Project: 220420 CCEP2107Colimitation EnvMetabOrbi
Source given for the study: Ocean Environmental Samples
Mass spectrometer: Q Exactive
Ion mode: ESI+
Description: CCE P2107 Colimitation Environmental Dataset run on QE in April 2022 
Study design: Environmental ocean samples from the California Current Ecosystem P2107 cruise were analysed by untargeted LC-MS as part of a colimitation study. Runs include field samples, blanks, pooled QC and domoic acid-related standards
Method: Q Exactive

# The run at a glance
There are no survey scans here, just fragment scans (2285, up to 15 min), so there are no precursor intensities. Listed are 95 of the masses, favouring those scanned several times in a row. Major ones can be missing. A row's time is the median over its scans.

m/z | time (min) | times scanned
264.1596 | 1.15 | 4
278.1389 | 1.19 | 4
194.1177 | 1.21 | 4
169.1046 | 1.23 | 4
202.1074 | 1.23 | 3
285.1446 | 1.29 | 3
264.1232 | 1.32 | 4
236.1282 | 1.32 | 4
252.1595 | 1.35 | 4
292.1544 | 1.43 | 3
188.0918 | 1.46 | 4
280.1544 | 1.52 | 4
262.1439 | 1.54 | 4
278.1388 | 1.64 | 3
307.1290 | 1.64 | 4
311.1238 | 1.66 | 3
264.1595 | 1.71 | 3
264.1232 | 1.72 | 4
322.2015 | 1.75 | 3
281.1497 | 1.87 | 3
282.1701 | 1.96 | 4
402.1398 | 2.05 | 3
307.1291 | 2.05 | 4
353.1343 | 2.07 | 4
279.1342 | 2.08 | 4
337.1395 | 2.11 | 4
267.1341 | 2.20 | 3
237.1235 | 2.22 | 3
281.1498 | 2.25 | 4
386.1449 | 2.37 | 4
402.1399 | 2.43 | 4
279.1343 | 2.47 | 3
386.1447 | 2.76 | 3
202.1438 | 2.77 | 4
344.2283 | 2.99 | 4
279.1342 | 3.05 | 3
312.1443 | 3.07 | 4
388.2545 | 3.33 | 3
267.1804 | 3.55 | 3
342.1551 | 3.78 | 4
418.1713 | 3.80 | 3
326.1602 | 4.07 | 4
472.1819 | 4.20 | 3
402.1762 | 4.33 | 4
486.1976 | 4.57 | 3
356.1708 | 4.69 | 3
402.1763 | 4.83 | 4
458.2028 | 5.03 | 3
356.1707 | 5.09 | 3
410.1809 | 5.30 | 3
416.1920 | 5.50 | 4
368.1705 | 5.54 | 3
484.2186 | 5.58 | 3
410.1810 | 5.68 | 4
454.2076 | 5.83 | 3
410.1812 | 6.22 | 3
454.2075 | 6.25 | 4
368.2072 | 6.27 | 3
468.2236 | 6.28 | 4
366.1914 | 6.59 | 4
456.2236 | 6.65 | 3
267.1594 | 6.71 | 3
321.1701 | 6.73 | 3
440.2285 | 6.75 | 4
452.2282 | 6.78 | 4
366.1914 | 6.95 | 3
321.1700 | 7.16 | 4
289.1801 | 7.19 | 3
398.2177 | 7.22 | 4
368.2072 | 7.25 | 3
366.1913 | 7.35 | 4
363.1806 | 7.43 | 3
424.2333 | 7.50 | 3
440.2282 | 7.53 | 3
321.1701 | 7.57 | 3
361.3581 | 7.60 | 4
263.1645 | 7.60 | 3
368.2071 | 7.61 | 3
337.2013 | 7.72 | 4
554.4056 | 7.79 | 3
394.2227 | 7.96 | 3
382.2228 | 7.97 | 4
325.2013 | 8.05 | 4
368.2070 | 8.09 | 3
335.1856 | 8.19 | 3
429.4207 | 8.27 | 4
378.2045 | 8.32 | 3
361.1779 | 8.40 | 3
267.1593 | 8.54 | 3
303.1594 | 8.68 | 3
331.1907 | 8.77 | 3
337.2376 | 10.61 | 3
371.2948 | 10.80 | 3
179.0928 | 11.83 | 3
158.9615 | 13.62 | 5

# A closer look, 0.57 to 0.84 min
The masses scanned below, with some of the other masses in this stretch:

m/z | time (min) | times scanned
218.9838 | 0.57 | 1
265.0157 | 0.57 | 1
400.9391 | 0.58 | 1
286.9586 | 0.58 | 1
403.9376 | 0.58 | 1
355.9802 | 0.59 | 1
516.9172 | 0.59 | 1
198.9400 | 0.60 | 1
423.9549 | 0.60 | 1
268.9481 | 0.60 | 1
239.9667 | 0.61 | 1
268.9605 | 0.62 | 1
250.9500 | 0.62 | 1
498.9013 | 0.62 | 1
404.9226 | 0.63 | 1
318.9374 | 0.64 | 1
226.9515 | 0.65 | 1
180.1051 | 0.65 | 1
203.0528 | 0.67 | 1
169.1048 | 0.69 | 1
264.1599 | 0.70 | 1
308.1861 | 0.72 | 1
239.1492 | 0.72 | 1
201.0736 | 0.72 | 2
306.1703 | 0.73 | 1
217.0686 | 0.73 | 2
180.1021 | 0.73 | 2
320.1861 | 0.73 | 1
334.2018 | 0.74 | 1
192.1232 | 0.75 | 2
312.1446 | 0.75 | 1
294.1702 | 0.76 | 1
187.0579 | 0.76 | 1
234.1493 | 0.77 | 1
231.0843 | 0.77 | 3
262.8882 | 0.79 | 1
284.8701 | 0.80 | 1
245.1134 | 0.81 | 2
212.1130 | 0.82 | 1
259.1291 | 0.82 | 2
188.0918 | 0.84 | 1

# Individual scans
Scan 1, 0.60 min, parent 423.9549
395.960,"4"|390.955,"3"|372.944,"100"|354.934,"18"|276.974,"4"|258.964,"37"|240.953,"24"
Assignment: Likely inorganic or metal-containing ion. (p = 0.80)

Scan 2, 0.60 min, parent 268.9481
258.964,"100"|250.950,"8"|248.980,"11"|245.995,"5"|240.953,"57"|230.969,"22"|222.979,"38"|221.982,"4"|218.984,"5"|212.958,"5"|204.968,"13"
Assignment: Likely inorganic or metal-containing ion. (p = 0.80)

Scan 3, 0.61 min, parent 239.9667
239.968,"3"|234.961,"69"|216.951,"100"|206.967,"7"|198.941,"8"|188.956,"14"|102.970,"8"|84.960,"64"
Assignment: Likely inorganic or metal-containing ion. (p = 0.80)

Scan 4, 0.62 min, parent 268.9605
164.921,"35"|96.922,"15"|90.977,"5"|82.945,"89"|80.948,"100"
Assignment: Likely inorganic or metal-containing ion. (p = 0.80)

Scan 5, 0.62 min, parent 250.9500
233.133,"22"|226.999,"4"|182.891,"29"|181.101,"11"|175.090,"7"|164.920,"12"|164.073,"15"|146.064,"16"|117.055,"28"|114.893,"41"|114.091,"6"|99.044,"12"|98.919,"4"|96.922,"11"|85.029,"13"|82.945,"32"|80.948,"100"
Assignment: Not annotated.

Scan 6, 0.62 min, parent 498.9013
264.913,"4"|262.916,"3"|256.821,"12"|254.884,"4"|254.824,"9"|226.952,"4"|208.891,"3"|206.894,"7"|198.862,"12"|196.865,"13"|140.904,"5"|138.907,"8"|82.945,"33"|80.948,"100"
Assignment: Likely salt cluster ion. (p = 0.80)

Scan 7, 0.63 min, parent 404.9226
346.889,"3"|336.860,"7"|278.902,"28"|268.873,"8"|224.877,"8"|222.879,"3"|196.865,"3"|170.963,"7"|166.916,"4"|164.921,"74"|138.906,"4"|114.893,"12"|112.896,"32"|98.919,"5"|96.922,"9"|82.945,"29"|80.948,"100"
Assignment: Likely inorganic or metal-containing ion. (p = 0.80)

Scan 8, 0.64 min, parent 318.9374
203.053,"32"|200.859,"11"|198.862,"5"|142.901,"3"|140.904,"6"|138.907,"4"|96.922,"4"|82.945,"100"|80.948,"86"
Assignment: Likely inorganic or metal-containing ion. (p = 0.80)

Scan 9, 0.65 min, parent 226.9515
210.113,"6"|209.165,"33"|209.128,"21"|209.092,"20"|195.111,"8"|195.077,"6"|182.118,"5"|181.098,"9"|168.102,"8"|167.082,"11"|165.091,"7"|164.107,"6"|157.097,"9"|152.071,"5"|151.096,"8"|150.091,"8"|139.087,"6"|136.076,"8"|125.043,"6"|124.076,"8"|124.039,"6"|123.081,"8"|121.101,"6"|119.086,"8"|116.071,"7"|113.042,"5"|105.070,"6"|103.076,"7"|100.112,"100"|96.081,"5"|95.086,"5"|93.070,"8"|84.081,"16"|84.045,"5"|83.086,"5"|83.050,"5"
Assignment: Likely salt cluster ion. A better scan would help confirm this. (p = 0.78)

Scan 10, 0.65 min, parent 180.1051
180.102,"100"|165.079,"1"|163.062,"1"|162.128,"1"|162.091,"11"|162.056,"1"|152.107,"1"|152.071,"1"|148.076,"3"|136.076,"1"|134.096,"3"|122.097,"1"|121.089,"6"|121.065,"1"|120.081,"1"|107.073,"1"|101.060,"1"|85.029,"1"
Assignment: C10H14NO2+; most likely C10H13NO2 as [M+H]+. No structure assigned. (p = 0.89).
Peak assignments:
180.102 = C10H14NO2+ (precursor)
165.079 = C9H11NO2+•
162.091 = C10H12NO+
152.107 = C9H14NO+
152.071 = C8H10NO2+
148.076 = C9H10NO+
136.076 = C8H10NO+
134.096 = C9H12N+
122.097 = C8H12N+
121.089 = C8H11N+•
121.065 = C8H9O+
120.081 = C8H10N+
101.060 = C5H9O2+
85.029 = C4H5O2+

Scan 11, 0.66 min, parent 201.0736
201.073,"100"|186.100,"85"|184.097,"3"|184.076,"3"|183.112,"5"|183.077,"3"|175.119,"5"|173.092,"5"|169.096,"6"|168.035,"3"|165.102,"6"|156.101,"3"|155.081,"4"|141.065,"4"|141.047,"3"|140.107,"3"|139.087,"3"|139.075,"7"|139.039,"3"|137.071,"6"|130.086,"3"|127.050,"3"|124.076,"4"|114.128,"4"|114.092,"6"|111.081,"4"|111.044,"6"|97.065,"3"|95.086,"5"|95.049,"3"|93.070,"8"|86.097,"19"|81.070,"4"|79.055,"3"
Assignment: By mass alone: 137.071 C7H9N2O+.

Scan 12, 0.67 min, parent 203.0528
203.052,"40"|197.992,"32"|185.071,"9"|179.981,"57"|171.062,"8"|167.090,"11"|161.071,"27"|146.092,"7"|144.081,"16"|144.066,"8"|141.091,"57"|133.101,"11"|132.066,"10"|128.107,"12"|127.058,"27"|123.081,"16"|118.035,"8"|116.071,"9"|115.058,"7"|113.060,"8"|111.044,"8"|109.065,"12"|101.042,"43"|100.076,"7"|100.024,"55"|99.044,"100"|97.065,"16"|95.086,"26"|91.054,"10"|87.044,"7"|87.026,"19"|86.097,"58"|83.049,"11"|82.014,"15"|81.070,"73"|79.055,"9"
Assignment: By mass alone: 91.054 C7H7+, 87.044 C4H7O2+, 79.055 C6H7+.

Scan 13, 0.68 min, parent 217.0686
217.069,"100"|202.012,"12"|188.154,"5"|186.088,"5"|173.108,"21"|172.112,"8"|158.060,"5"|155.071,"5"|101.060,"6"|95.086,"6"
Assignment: Tentative composition C7H14NaO6+. A better scan would help confirm this.

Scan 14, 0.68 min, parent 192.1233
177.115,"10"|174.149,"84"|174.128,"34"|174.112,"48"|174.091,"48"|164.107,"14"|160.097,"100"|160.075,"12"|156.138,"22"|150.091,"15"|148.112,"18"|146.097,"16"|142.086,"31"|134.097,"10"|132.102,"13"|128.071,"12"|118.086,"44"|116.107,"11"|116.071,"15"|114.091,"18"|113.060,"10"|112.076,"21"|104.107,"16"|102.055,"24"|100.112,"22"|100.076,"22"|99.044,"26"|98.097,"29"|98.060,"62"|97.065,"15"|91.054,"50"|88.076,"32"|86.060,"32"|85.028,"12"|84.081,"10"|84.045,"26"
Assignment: C8H18NO4+; most likely C8H17NO4 as [M+H]+. No structure assigned. (p = 0.84).
Peak assignments:
174.112 = C8H16NO3+
160.097 = C7H14NO3+
142.086 = C7H12NO2+
132.102 = C6H14NO2+
128.071 = C6H10NO2+
118.086 = C5H12NO2+
116.107 = C6H14NO+
116.071 = C5H10NO2+
114.091 = C6H12NO+
113.060 = C6H9O2+
112.076 = C6H10NO+
104.107 = C5H14NO+
102.055 = C4H8NO2+
100.112 = C6H14N+
100.076 = C5H10NO+
99.044 = C5H7O2+
98.097 = C6H12N+
98.060 = C5H8NO+
97.065 = C6H9O+
91.054 = C7H7+
88.076 = C4H10NO+
86.060 = C4H8NO+
85.028 = C4H5O2+
84.081 = C5H10N+
84.045 = C4H6NO+

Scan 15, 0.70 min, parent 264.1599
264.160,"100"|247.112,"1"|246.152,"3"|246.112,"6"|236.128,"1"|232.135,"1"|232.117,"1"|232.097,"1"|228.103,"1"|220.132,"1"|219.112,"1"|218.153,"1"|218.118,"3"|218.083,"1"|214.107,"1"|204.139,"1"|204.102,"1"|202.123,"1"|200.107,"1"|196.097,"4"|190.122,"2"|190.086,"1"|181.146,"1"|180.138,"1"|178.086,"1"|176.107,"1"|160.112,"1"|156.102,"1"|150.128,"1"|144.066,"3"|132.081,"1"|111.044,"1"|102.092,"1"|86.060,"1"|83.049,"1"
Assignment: Ion formula C15H22NO3+; adduct and structure open. (p = 0.91).
Peak assignments:
264.160 = C15H22NO3+ (precursor)
236.128 = C13H18NO3+
218.153 = C14H20NO+
218.118 = C13H16NO2+
204.139 = C13H18NO+
204.102 = C12H14NO2+
202.123 = C13H16NO+
200.107 = C13H14NO+
196.097 = C10H14NO3+
190.122 = C12H16NO+
190.086 = C11H12NO2+
180.138 = C11H18NO+
178.086 = C10H12NO2+
176.107 = C11H14NO+
160.112 = C11H14N+
156.102 = C8H14NO2+
150.128 = C10H16N+
144.066 = C6H10NO3+
132.081 = C9H10N+
111.044 = C6H7O2+
102.092 = C5H12NO+
86.060 = C4H8NO+
83.049 = C5H7O+

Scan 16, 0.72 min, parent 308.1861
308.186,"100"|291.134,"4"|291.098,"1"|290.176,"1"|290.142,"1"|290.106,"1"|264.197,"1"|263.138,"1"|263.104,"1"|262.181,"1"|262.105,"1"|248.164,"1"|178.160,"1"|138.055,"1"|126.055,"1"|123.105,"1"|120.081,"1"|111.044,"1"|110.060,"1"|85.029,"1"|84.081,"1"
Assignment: C17H26NO4+; most likely C17H25NO4 as [M+H]+. No structure assigned. A better scan would help confirm this. (p = 0.80).
Peak assignments:
308.186 = C17H26NO4+ (precursor)
290.176 = C17H24NO3+
264.197 = C16H26NO2+
262.181 = C16H24NO2+
248.164 = C15H22NO2+
178.160 = C12H20N+
138.055 = C7H8NO2+
126.055 = C6H8NO2+
120.081 = C8H10N+
111.044 = C6H7O2+
110.060 = C6H8NO+
85.029 = C4H5O2+
84.081 = C5H10N+

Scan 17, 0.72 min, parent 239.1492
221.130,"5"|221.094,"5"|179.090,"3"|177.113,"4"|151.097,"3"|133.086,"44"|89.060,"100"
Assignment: [M+H]+ of C10H22O6, probably pentaethylene glycol, OCCOCCOCCOCCOCCO. (p = 0.84).
Peak assignments:
133.086 = C6H13O3+ (piece *CCOCCOCCO)
89.060 = C4H9O2+ (piece *CCOCCO)
Chance of each structure for C10H22O6 [M+H]+:
pentaethylene glycol, OCCOCCOCCOCCOCCO (84%)
other (16%)

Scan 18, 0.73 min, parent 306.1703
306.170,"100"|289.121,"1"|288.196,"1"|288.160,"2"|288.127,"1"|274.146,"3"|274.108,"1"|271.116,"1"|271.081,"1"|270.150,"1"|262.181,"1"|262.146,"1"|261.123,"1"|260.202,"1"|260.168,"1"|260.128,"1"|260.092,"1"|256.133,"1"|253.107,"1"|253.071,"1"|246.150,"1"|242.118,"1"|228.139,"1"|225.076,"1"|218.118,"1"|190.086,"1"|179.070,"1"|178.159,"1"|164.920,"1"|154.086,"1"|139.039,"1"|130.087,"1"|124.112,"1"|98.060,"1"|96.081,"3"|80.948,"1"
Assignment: Ion formula C17H24NO4+; adduct and structure open. (p = 1.00).
Peak assignments:
306.170 = C17H24NO4+ (precursor)
288.160 = C17H22NO3+
262.181 = C16H24NO2+
260.128 = C15H18NO3+
256.133 = C16H18NO2+
246.150 = C15H20NO2+
242.118 = C15H16NO2+
228.139 = C15H18NO+
218.118 = C13H16NO2+
190.086 = C11H12NO2+
179.070 = C10H11O3+
178.159 = C12H20N+
154.086 = C8H12NO2+
139.039 = C7H7O3+
130.087 = C6H12NO2+
124.112 = C8H14N+
98.060 = C5H8NO+
96.081 = C6H10N+

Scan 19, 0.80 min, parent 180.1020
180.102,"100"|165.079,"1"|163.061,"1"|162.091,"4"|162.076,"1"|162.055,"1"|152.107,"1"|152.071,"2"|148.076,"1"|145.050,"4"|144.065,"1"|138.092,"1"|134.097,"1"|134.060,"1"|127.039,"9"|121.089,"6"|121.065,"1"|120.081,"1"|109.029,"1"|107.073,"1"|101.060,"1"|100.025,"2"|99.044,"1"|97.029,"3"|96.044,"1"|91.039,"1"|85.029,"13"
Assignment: Precursor loses H2O to 162.091, C2H4 to 152.071. By mass alone: 152.071 C8H10NO2+, 138.092 C8H12NO+, 134.097 C9H12N+, 121.065 C8H9O+, 120.081 C8H10N+, 101.060 C5H9O2+, 99.044 C5H7O2+, 97.029 C5H5O2+, 96.044 C5H6NO+, 85.029 C4H5O2+.

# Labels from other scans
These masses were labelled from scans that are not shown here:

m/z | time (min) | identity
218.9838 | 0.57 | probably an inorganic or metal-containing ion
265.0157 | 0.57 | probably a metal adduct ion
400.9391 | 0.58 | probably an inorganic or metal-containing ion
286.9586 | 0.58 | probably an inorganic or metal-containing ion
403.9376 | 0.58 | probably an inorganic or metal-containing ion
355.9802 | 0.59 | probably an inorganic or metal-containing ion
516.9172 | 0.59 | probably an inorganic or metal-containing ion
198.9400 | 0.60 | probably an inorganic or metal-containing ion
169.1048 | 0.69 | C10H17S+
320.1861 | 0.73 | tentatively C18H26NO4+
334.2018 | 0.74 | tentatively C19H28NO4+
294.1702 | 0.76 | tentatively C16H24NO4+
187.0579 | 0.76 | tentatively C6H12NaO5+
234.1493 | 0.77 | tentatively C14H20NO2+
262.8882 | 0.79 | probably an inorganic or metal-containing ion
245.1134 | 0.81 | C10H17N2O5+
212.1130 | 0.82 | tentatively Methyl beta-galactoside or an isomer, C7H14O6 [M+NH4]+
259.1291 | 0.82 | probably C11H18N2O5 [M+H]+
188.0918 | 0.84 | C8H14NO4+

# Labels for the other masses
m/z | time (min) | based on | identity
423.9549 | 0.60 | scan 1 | probably an inorganic or metal-containing ion
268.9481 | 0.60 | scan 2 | probably an inorganic or metal-containing ion
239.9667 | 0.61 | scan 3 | probably an inorganic or metal-containing ion
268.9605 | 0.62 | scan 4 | probably an inorganic or metal-containing ion
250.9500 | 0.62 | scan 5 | no label
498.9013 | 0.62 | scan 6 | probably a salt cluster ion
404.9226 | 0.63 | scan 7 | probably an inorganic or metal-containing ion
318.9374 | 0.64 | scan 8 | probably an inorganic or metal-containing ion
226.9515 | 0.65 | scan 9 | probably a salt cluster ion
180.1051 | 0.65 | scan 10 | probably C10H13NO2 [M+H]+
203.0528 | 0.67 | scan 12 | no label
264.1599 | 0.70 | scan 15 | C15H22NO3+
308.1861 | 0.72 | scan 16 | probably C17H25NO4 [M+H]+
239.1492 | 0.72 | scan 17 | likely pentaethylene glycol, C10H22O6 [M+H]+, usually a lab contaminant
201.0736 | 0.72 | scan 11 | no label
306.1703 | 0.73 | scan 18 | C17H24NO4+
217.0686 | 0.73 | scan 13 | tentatively C7H14NaO6+
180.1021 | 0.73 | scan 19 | no label
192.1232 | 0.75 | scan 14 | probably C8H17NO4 [M+H]+
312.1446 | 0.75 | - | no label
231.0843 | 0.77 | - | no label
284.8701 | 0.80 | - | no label